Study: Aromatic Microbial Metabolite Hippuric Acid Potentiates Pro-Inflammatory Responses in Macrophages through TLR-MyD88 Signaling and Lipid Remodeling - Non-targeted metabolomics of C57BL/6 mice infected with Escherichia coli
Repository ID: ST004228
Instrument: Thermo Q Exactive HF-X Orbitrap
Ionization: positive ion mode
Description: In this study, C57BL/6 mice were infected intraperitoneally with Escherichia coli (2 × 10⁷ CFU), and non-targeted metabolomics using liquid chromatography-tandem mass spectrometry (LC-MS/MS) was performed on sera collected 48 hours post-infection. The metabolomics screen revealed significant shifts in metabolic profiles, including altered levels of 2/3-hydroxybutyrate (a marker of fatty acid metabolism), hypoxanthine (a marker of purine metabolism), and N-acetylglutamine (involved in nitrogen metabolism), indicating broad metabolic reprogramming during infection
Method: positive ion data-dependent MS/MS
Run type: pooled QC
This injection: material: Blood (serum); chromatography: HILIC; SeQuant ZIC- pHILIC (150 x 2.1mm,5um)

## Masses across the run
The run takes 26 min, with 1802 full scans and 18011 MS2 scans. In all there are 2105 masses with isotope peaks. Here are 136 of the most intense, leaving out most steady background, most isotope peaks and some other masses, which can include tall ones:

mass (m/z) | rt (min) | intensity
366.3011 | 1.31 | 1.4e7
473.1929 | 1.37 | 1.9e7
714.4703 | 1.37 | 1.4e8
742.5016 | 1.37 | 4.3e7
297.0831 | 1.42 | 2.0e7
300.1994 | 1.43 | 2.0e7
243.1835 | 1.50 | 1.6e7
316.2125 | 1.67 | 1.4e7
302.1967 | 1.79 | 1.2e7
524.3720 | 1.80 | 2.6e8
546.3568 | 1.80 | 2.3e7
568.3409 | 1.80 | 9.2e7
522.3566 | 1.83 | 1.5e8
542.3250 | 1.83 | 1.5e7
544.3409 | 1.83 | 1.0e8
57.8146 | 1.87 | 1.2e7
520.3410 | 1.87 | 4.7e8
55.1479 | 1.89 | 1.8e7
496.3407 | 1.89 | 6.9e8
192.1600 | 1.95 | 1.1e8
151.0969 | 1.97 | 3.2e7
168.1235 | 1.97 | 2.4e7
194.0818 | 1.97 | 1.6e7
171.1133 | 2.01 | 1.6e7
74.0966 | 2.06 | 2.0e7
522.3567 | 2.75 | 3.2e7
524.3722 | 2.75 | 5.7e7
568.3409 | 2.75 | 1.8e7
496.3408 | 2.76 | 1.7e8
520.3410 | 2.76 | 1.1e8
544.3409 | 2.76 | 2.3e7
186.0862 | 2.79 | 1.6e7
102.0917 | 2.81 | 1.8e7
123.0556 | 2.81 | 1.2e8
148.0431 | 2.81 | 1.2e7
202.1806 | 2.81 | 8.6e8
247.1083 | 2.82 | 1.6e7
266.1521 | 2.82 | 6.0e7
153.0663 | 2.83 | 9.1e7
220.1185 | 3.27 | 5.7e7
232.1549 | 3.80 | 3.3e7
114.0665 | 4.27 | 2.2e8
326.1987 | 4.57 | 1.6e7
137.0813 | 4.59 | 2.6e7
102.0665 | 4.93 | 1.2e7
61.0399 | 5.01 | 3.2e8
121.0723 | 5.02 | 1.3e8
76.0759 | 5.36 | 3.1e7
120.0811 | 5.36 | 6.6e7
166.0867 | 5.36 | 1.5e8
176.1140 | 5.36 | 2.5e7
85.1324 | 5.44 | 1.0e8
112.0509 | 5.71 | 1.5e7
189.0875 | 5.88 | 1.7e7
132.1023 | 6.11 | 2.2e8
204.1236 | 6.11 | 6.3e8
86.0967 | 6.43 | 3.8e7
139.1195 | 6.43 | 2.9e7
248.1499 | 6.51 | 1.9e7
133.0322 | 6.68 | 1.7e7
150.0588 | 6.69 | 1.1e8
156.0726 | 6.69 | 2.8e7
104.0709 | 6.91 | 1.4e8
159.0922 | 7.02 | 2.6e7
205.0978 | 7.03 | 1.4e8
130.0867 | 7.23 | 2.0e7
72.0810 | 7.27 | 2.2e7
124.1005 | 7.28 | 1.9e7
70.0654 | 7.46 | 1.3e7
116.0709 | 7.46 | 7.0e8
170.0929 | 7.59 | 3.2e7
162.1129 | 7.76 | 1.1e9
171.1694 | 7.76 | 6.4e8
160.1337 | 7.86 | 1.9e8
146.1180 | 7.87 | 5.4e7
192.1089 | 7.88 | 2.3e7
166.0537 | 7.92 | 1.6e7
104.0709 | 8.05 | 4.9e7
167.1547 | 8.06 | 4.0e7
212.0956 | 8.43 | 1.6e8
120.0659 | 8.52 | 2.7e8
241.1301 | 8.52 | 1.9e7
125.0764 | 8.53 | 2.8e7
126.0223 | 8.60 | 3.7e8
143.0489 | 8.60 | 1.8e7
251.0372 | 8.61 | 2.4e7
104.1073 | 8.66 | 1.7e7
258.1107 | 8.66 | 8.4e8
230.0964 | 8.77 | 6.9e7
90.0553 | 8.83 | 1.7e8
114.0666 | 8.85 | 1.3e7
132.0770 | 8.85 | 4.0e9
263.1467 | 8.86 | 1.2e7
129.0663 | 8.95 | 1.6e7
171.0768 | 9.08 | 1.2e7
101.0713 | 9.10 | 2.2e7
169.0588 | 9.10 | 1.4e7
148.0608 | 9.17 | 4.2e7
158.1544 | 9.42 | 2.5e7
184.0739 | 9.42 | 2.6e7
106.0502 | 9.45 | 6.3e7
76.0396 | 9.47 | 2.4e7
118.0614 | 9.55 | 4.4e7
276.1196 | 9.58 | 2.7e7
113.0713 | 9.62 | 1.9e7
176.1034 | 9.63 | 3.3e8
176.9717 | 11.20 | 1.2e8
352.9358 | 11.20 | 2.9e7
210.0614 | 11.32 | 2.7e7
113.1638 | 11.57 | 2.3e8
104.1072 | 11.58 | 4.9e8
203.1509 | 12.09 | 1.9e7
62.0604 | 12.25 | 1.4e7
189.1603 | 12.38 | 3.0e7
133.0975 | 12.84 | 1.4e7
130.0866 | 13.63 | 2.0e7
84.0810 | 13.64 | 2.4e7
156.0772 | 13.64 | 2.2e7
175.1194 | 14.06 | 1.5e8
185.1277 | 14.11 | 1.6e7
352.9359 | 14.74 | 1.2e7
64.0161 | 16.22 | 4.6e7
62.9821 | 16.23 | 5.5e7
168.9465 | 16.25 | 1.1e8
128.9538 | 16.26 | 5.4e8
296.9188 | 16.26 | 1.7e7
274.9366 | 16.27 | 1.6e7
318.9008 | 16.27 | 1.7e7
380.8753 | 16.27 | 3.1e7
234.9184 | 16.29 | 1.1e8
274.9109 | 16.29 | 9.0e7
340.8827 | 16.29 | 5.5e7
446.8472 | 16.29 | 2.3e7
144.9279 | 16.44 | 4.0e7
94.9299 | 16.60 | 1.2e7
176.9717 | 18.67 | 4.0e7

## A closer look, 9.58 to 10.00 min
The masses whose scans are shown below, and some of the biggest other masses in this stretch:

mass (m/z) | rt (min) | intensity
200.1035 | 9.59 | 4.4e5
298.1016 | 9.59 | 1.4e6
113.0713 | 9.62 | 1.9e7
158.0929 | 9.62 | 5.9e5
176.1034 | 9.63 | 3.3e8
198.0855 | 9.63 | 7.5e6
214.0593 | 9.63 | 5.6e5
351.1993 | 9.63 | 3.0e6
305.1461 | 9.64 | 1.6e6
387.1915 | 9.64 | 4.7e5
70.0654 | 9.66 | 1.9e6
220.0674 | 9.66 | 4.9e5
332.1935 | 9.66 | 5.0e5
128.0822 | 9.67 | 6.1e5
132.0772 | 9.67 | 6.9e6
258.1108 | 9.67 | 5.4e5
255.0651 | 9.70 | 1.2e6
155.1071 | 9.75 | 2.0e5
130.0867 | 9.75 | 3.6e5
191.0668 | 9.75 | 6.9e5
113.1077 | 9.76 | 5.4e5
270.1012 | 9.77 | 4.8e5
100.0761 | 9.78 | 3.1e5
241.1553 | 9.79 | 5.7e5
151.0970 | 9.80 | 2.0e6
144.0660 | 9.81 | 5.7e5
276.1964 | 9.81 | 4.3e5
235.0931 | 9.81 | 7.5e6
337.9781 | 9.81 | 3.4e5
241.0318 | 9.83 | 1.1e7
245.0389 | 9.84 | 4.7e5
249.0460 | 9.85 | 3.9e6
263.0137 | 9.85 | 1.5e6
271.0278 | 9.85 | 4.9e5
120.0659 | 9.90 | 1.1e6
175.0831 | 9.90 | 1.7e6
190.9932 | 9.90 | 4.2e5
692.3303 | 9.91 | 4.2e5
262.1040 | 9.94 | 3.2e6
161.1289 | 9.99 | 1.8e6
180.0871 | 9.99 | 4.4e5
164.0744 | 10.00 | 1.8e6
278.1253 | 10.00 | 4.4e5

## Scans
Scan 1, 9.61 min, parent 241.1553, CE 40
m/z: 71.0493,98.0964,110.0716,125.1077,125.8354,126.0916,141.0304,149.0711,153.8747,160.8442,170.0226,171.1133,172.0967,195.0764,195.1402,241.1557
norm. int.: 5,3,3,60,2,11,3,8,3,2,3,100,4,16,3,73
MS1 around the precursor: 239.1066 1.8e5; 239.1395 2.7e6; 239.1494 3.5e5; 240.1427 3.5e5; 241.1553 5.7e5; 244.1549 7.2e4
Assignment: Ion formula C12H21N2O3+; adduct and structure open. Confidence 0.91.
Annotated peaks: 241.1557 = C12H21N2O3+ precursor; 171.1133 = C8H15N2O2+; 126.0916 = C7H12NO+; 125.1077 = C7H13N2+; 71.0493 = C4H7O+

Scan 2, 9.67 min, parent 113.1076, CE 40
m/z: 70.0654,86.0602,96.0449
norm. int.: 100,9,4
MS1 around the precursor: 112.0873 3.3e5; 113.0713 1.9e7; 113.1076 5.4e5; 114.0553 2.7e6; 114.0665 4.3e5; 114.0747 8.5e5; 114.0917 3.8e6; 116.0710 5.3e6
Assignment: Ion formula C6H13N2+; adduct and structure open. Confidence 1.00.
Annotated peaks: 70.0654 = C4H8N+

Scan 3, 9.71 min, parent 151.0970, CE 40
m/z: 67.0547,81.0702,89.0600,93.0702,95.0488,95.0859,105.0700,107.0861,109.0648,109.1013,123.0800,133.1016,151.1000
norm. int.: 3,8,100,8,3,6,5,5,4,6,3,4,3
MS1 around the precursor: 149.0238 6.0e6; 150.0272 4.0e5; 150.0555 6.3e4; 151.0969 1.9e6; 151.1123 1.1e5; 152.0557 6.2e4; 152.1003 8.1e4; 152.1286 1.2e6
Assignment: [M+H]+ of C6H14O4; a weak lead is Triethylene glycol, OCCOCCOCCO or something close to it. Confidence 0.52.
Annotated peaks: 89.0600 = C4H9O2+
Possible structures for C6H14O4 [M+H]+ (probability): Triethylene glycol, OCCOCCOCCO, p=46%; not listed, p=54%

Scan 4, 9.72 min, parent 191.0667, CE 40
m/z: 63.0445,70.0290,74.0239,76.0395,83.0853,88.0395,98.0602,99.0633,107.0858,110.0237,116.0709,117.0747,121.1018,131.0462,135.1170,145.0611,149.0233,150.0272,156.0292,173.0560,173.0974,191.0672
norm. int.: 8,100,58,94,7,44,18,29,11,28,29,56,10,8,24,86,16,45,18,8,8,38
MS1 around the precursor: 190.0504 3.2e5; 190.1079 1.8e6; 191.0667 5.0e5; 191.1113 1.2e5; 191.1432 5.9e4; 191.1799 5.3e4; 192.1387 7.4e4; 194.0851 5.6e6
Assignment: Likely formula C6H10N2O5 ([M+H]+, ion C6H11N2O5+). Confidence 1.00.
Annotated peaks: 191.0672 = C6H11N2O5+ precursor; 173.0560 = C6H9N2O4+; 156.0292 = C6H6NO4+; 145.0611 = C5H9N2O3+; 131.0462 = C4H7N2O3+; 116.0709 = C5H10NO2+; 110.0237 = C5H4NO2+; 98.0602 = C5H8NO+; 88.0395 = C3H6NO2+; 76.0395 = C2H6NO2+; 74.0239 = C2H4NO2+; 70.0290 = C3H4NO+; 63.0445 = C2H7O2+
Possible structures for C6H10N2O5 [M+H]+ (probability): H-ASP(GLY-OH)-OH, NC(CC(=O)NCC(=O)O)C(=O)O, p=10%; NC(CC(=O)O)C(=O)NCC(=O)O, p=6%; not listed, p=84%

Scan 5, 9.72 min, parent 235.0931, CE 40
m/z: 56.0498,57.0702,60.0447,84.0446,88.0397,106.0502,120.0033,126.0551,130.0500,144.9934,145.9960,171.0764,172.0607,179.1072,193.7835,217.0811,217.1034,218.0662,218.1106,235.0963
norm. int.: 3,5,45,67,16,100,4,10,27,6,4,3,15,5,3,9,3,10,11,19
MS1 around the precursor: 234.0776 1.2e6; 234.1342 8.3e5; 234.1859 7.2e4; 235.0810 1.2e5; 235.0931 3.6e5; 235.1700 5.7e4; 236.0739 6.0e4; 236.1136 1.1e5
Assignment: Likely NC(CCC(=O)NC(CO)C(=O)O)C(=O)O (C8H14N2O6, [M+H]+). Confidence 0.76. Likely class: Carboxylic acids and derivatives.
Annotated peaks: 218.0662 = C8H12NO6+; 172.0607 = C7H10NO4+; 130.0500 = C5H8NO3+; 126.0551 = C6H8NO2+; 106.0502 = C3H8NO3+; 88.0397 = C3H6NO2+; 84.0446 = C4H6NO+; 60.0447 = C2H6NO+; 57.0702 = C4H9+
Possible structures for C8H14N2O6 [M+H]+ (probability): NC(CCC(=O)NC(CO)C(=O)O)C(=O)O, p=76%; not listed, p=24%

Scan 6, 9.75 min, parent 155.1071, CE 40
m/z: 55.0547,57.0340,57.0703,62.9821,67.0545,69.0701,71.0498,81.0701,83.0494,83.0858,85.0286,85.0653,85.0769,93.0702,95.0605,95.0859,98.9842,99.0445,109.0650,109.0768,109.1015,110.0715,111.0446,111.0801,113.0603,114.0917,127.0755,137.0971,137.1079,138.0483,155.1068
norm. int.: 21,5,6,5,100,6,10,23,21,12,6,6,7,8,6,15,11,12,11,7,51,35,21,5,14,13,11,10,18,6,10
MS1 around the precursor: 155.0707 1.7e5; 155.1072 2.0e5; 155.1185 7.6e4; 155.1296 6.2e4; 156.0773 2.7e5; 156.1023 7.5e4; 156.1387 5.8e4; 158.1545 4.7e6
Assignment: Likely formula C9H14O2 ([M+H]+, ion C9H15O2+). Confidence 0.84. The spectrum may be mixed.
Annotated peaks: 155.1068 = C9H15O2+ precursor; 137.0971 = C9H13O+; 127.0755 = C7H11O2+; 113.0603 = C6H9O2+; 111.0801 = C7H11O+; 111.0446 = C6H7O2+; 109.1015 = C8H13+; 109.0650 = C7H9O+; 99.0445 = C5H7O2+; 95.0859 = C7H11+; 93.0702 = C7H9+; 85.0653 = C5H9O+; 85.0286 = C4H5O2+; 83.0858 = C6H11+; 83.0494 = C5H7O+; 81.0701 = C6H9+; 71.0498 = C4H7O+; 69.0701 = C5H9+; 67.0545 = C5H7+; 57.0703 = C4H9+; 57.0340 = C3H5O+; 55.0547 = C4H7+

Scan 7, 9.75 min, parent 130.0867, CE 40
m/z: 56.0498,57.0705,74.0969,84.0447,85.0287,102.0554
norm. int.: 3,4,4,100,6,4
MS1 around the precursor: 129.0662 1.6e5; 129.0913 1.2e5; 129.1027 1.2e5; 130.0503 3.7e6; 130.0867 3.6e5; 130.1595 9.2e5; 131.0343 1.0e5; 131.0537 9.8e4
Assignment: Likely formula C6H11NO2 ([M+H]+, ion C6H12NO2+). Confidence 0.89. The spectrum may be mixed.
Annotated peaks: 102.0554 = C4H8NO2+; 85.0287 = C4H5O2+; 84.0447 = C4H6NO+; 74.0969 = C4H12N+; 57.0705 = C4H9+
Possible structures for C6H11NO2 [M+H]+ (probability): Pipecolic acid, O=C(O)C1CCCCN1, p=38%; not listed, p=62%

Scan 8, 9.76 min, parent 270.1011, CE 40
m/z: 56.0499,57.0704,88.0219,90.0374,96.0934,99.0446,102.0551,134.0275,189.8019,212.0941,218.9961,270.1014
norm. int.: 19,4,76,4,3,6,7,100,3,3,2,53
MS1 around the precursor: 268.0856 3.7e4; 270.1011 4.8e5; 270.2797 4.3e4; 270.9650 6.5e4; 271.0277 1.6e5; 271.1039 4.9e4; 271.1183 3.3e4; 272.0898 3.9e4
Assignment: Likely formula C9H19NO6S ([M+H]+, ion C9H20NO6S+). Confidence 0.99. Likely class: Carboxylic acids and derivatives.
Annotated peaks: 270.1014 = C9H20NO6S+ precursor; 134.0275 = C4H8NO2S+; 102.0551 = C4H8NO2+; 99.0446 = C5H7O2+; 88.0219 = C3H6NS+; 56.0499 = C3H6N+
Possible structures for C9H19NO6S [M+H]+ (probability): NC(CCSCC(O)C(O)C(O)CO)C(=O)O (in silico), p=18%; not listed, p=82%

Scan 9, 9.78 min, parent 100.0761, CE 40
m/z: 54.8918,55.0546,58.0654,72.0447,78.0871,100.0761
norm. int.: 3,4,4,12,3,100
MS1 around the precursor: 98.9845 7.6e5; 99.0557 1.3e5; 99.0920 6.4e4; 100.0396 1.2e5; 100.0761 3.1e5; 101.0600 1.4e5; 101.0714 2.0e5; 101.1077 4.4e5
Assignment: Likely formula C5H9NO ([M+H]+, ion C5H10NO+). Confidence 0.72.
Annotated peaks: 100.0761 = C5H10NO+ precursor; 72.0447 = C3H6NO+; 58.0654 = C3H8N+; 55.0546 = C4H7+
Possible structures for C5H9NO [M+H]+ (probability): 1-(oxiran-2-yl)azetidine, C1CN(C2CO2)C1, p=6%; 4-ethylazetidin-2-one, CCC1CC(=O)N1, p=5%; not listed, p=89%

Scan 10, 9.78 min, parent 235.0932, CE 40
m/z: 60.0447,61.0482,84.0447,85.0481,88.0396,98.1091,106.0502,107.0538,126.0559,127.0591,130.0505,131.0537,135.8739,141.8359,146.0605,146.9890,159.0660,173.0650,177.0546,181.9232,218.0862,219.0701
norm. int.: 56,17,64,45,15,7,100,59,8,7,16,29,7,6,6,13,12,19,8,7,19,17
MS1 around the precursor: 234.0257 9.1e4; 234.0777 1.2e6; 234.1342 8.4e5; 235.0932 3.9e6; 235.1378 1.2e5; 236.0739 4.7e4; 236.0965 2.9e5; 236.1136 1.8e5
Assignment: Likely formula C8H14N2O6 ([M+H]+, ion C8H15N2O6+). Confidence 0.97.
Annotated peaks: 159.0660 = C7H11O4+; 130.0505 = C5H8NO3+; 126.0559 = C6H8NO2+; 106.0502 = C3H8NO3+; 88.0396 = C3H6NO2+; 84.0447 = C4H6NO+; 60.0447 = C2H6NO+
Possible structures for C8H14N2O6 [M+H]+ (probability): NC(CCC(=O)NC(CO)C(=O)O)C(=O)O, p=44%; H-glu-ser-oh, NC(CCC(=O)O)C(=O)NC(CO)C(=O)O, p=3%; not listed, p=53%

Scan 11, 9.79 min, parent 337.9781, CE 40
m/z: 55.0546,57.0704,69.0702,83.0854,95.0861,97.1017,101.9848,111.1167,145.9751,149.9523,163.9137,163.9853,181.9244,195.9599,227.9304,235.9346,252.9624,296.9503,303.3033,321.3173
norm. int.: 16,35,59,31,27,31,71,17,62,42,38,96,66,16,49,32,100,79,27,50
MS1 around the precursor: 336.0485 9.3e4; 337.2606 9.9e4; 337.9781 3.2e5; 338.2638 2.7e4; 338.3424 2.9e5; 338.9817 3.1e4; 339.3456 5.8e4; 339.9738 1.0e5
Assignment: Reads as inorganic or metal-containing ion. Confidence 0.65.

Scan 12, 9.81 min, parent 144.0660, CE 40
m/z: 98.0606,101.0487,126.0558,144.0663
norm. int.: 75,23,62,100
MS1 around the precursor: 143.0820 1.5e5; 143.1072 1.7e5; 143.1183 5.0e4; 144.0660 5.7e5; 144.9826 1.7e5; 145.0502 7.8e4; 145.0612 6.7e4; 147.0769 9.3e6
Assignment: Ion formula C6H10NO3+; adduct and structure open. Confidence 0.98.
Annotated peaks: 144.0663 = C6H10NO3+ precursor; 126.0558 = C6H8NO2+; 98.0606 = C5H8NO+

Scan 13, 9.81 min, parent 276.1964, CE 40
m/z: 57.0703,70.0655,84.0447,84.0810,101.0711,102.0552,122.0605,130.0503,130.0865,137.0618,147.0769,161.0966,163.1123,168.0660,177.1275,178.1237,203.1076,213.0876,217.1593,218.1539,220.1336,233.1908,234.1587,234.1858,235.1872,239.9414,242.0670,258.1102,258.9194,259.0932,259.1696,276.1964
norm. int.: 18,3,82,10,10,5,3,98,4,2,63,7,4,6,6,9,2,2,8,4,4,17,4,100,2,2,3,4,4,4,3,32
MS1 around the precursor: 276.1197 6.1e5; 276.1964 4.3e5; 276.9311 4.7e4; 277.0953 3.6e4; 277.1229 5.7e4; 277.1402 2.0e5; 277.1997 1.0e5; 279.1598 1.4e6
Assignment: Ion formula C17H26NO2+; adduct and structure open. Confidence 0.93.
Annotated peaks: 276.1964 = C17H26NO2+ precursor; 234.1858 = C15H24NO+; 233.1908 = C16H25O+; 220.1336 = C13H18NO2+; 217.1593 = C15H21O+; 178.1237 = C11H16NO+; 177.1275 = C12H17O+; 161.0966 = C11H13O+; 130.0865 = C6H12NO2+; 102.0552 = C4H8NO2+; 84.0810 = C5H10N+; 84.0447 = C4H6NO+; 57.0703 = C4H9+

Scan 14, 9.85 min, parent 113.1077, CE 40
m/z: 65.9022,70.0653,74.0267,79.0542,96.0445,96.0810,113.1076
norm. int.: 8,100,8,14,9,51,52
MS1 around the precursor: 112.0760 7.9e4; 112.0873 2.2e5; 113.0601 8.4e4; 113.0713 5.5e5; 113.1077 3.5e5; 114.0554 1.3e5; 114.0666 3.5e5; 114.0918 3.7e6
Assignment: Ion formula C6H13N2+; adduct and structure open. Confidence 1.00.
Annotated peaks: 113.1076 = C6H13N2+ precursor; 96.0810 = C6H10N+; 70.0653 = C4H8N+

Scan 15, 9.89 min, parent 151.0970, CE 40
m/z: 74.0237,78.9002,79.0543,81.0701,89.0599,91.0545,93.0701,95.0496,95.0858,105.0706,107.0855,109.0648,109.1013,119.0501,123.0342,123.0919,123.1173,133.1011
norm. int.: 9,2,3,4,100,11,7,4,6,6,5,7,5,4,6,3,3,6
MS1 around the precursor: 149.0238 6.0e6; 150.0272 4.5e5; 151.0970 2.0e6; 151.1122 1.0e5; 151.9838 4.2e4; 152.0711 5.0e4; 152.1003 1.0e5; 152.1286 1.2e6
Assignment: Likely Triethylene glycol, OCCOCCOCCO (C6H14O4, [M+H]+). This scan alone may not settle the call. Confidence 0.73.
Annotated peaks: 89.0599 = C4H9O2+
Possible structures for C6H14O4 [M+H]+ (probability): Triethylene glycol, OCCOCCOCCO, p=73%; not listed, p=27%

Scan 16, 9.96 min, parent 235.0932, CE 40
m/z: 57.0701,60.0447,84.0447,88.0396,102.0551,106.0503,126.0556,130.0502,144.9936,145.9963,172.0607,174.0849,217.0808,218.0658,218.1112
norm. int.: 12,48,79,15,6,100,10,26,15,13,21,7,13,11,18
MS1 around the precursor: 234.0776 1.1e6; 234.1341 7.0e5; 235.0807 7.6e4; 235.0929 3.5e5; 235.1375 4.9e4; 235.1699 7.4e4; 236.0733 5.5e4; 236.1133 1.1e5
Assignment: [M+H]+ of C8H14N2O6; a weak lead is H-glu-ser-oh, NC(CCC(=O)O)C(=O)NC(CO)C(=O)O or something close to it. Confidence 0.66.
Annotated peaks: 218.0658 = C8H12NO6+; 172.0607 = C7H10NO4+; 145.9963 = C3H2N2O5+•; 130.0502 = C5H8NO3+; 126.0556 = C6H8NO2+; 106.0503 = C3H8NO3+; 102.0551 = C4H8NO2+; 88.0396 = C3H6NO2+; 84.0447 = C4H6NO+; 60.0447 = C2H6NO+; 57.0701 = C4H9+

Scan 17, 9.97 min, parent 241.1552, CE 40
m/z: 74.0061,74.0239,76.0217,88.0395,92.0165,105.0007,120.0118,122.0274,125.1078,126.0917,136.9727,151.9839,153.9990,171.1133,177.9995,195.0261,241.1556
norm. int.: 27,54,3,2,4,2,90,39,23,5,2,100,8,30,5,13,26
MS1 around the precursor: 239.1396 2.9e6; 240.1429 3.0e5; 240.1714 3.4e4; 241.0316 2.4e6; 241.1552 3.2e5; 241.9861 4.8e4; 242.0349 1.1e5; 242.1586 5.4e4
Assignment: Ion formula C12H21N2O3+; adduct and structure open. This ion alone may not settle the call. Some main peaks are unassigned, so the spectrum may be mixed. The spectrum may be mixed.

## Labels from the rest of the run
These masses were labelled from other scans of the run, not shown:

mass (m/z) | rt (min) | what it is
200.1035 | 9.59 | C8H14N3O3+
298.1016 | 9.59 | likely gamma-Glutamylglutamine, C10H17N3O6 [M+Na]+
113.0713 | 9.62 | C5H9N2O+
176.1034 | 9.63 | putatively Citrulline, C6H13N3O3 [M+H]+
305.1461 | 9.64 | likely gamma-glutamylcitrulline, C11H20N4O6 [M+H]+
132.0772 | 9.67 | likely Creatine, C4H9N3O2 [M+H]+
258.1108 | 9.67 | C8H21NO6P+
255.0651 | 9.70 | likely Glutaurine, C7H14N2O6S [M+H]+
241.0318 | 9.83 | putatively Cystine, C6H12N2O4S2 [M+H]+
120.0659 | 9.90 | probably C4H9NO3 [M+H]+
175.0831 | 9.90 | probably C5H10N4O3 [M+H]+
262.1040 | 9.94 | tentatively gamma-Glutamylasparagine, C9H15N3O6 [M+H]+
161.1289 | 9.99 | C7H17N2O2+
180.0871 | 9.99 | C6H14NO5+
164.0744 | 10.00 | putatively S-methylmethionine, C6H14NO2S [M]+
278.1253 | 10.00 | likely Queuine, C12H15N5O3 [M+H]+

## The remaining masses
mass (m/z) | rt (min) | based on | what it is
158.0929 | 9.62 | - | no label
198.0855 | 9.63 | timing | probably [M+Na]+ of the molecule that gives 176.1034 (putatively Citrulline)
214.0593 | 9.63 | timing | probably [M+K]+ of the molecule that gives 176.1034 (putatively Citrulline)
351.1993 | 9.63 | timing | probably [2M+H]+ of the molecule that gives 176.1034 (putatively Citrulline)
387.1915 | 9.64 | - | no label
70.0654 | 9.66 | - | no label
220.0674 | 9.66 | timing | probably [M+2Na-H]+ of the molecule that gives 176.1034 (putatively Citrulline)
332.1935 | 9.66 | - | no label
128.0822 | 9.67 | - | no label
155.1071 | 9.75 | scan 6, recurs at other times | probably C9H14O2 [M+H]+ (the spectrum may be mixed) (perhaps background, or a peak's tail)
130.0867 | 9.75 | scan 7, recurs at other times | probably C6H11NO2 [M+H]+ (the spectrum may be mixed) (perhaps background, or a peak's tail)
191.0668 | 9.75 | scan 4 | probably C6H10N2O5 [M+H]+
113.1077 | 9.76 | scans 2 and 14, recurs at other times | C6H13N2+ (perhaps background, or a peak's tail)
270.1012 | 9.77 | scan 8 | probably C9H19NO6S [M+H]+
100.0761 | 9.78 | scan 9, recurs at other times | probably C5H9NO [M+H]+ (perhaps background, or a peak's tail)
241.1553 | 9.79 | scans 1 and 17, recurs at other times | C12H21N2O3+ (perhaps background, or a peak's tail)
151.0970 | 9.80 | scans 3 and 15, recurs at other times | likely Triethylene glycol, C6H14O4 [M+H]+, usually a lab contaminant (perhaps background, or a peak's tail)
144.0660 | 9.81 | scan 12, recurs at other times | C6H10NO3+ (perhaps background, or a peak's tail)
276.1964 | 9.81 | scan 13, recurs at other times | C17H26NO2+ (perhaps background, or a peak's tail)
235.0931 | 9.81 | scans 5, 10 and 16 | likely NC(CCC(=O)NC(CO)C(=O)O)C(=O)O, C8H14N2O6 [M+H]+
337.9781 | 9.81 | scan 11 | probably an inorganic or metal-containing ion
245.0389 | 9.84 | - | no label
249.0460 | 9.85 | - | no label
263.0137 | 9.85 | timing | probably [M+Na]+ of the molecule that gives 241.0318 (putatively Cystine)
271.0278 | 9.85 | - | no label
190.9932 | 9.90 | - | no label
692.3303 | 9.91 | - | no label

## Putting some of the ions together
- At 9.63 min, 5 masses probably come from one molecule, putatively Citrulline (C6H13N3O3): 176.1034 [M+H]+, 198.0855 [M+Na]+, 214.0593 [M+K]+, 220.0674 [M+2Na-H]+ and 351.1993 [2M+H]+.
- At 9.83 min, 2 masses probably come from one molecule, putatively Cystine (C6H12N2O4S2): 241.0318 [M+H]+ and 263.0137 [M+Na]+.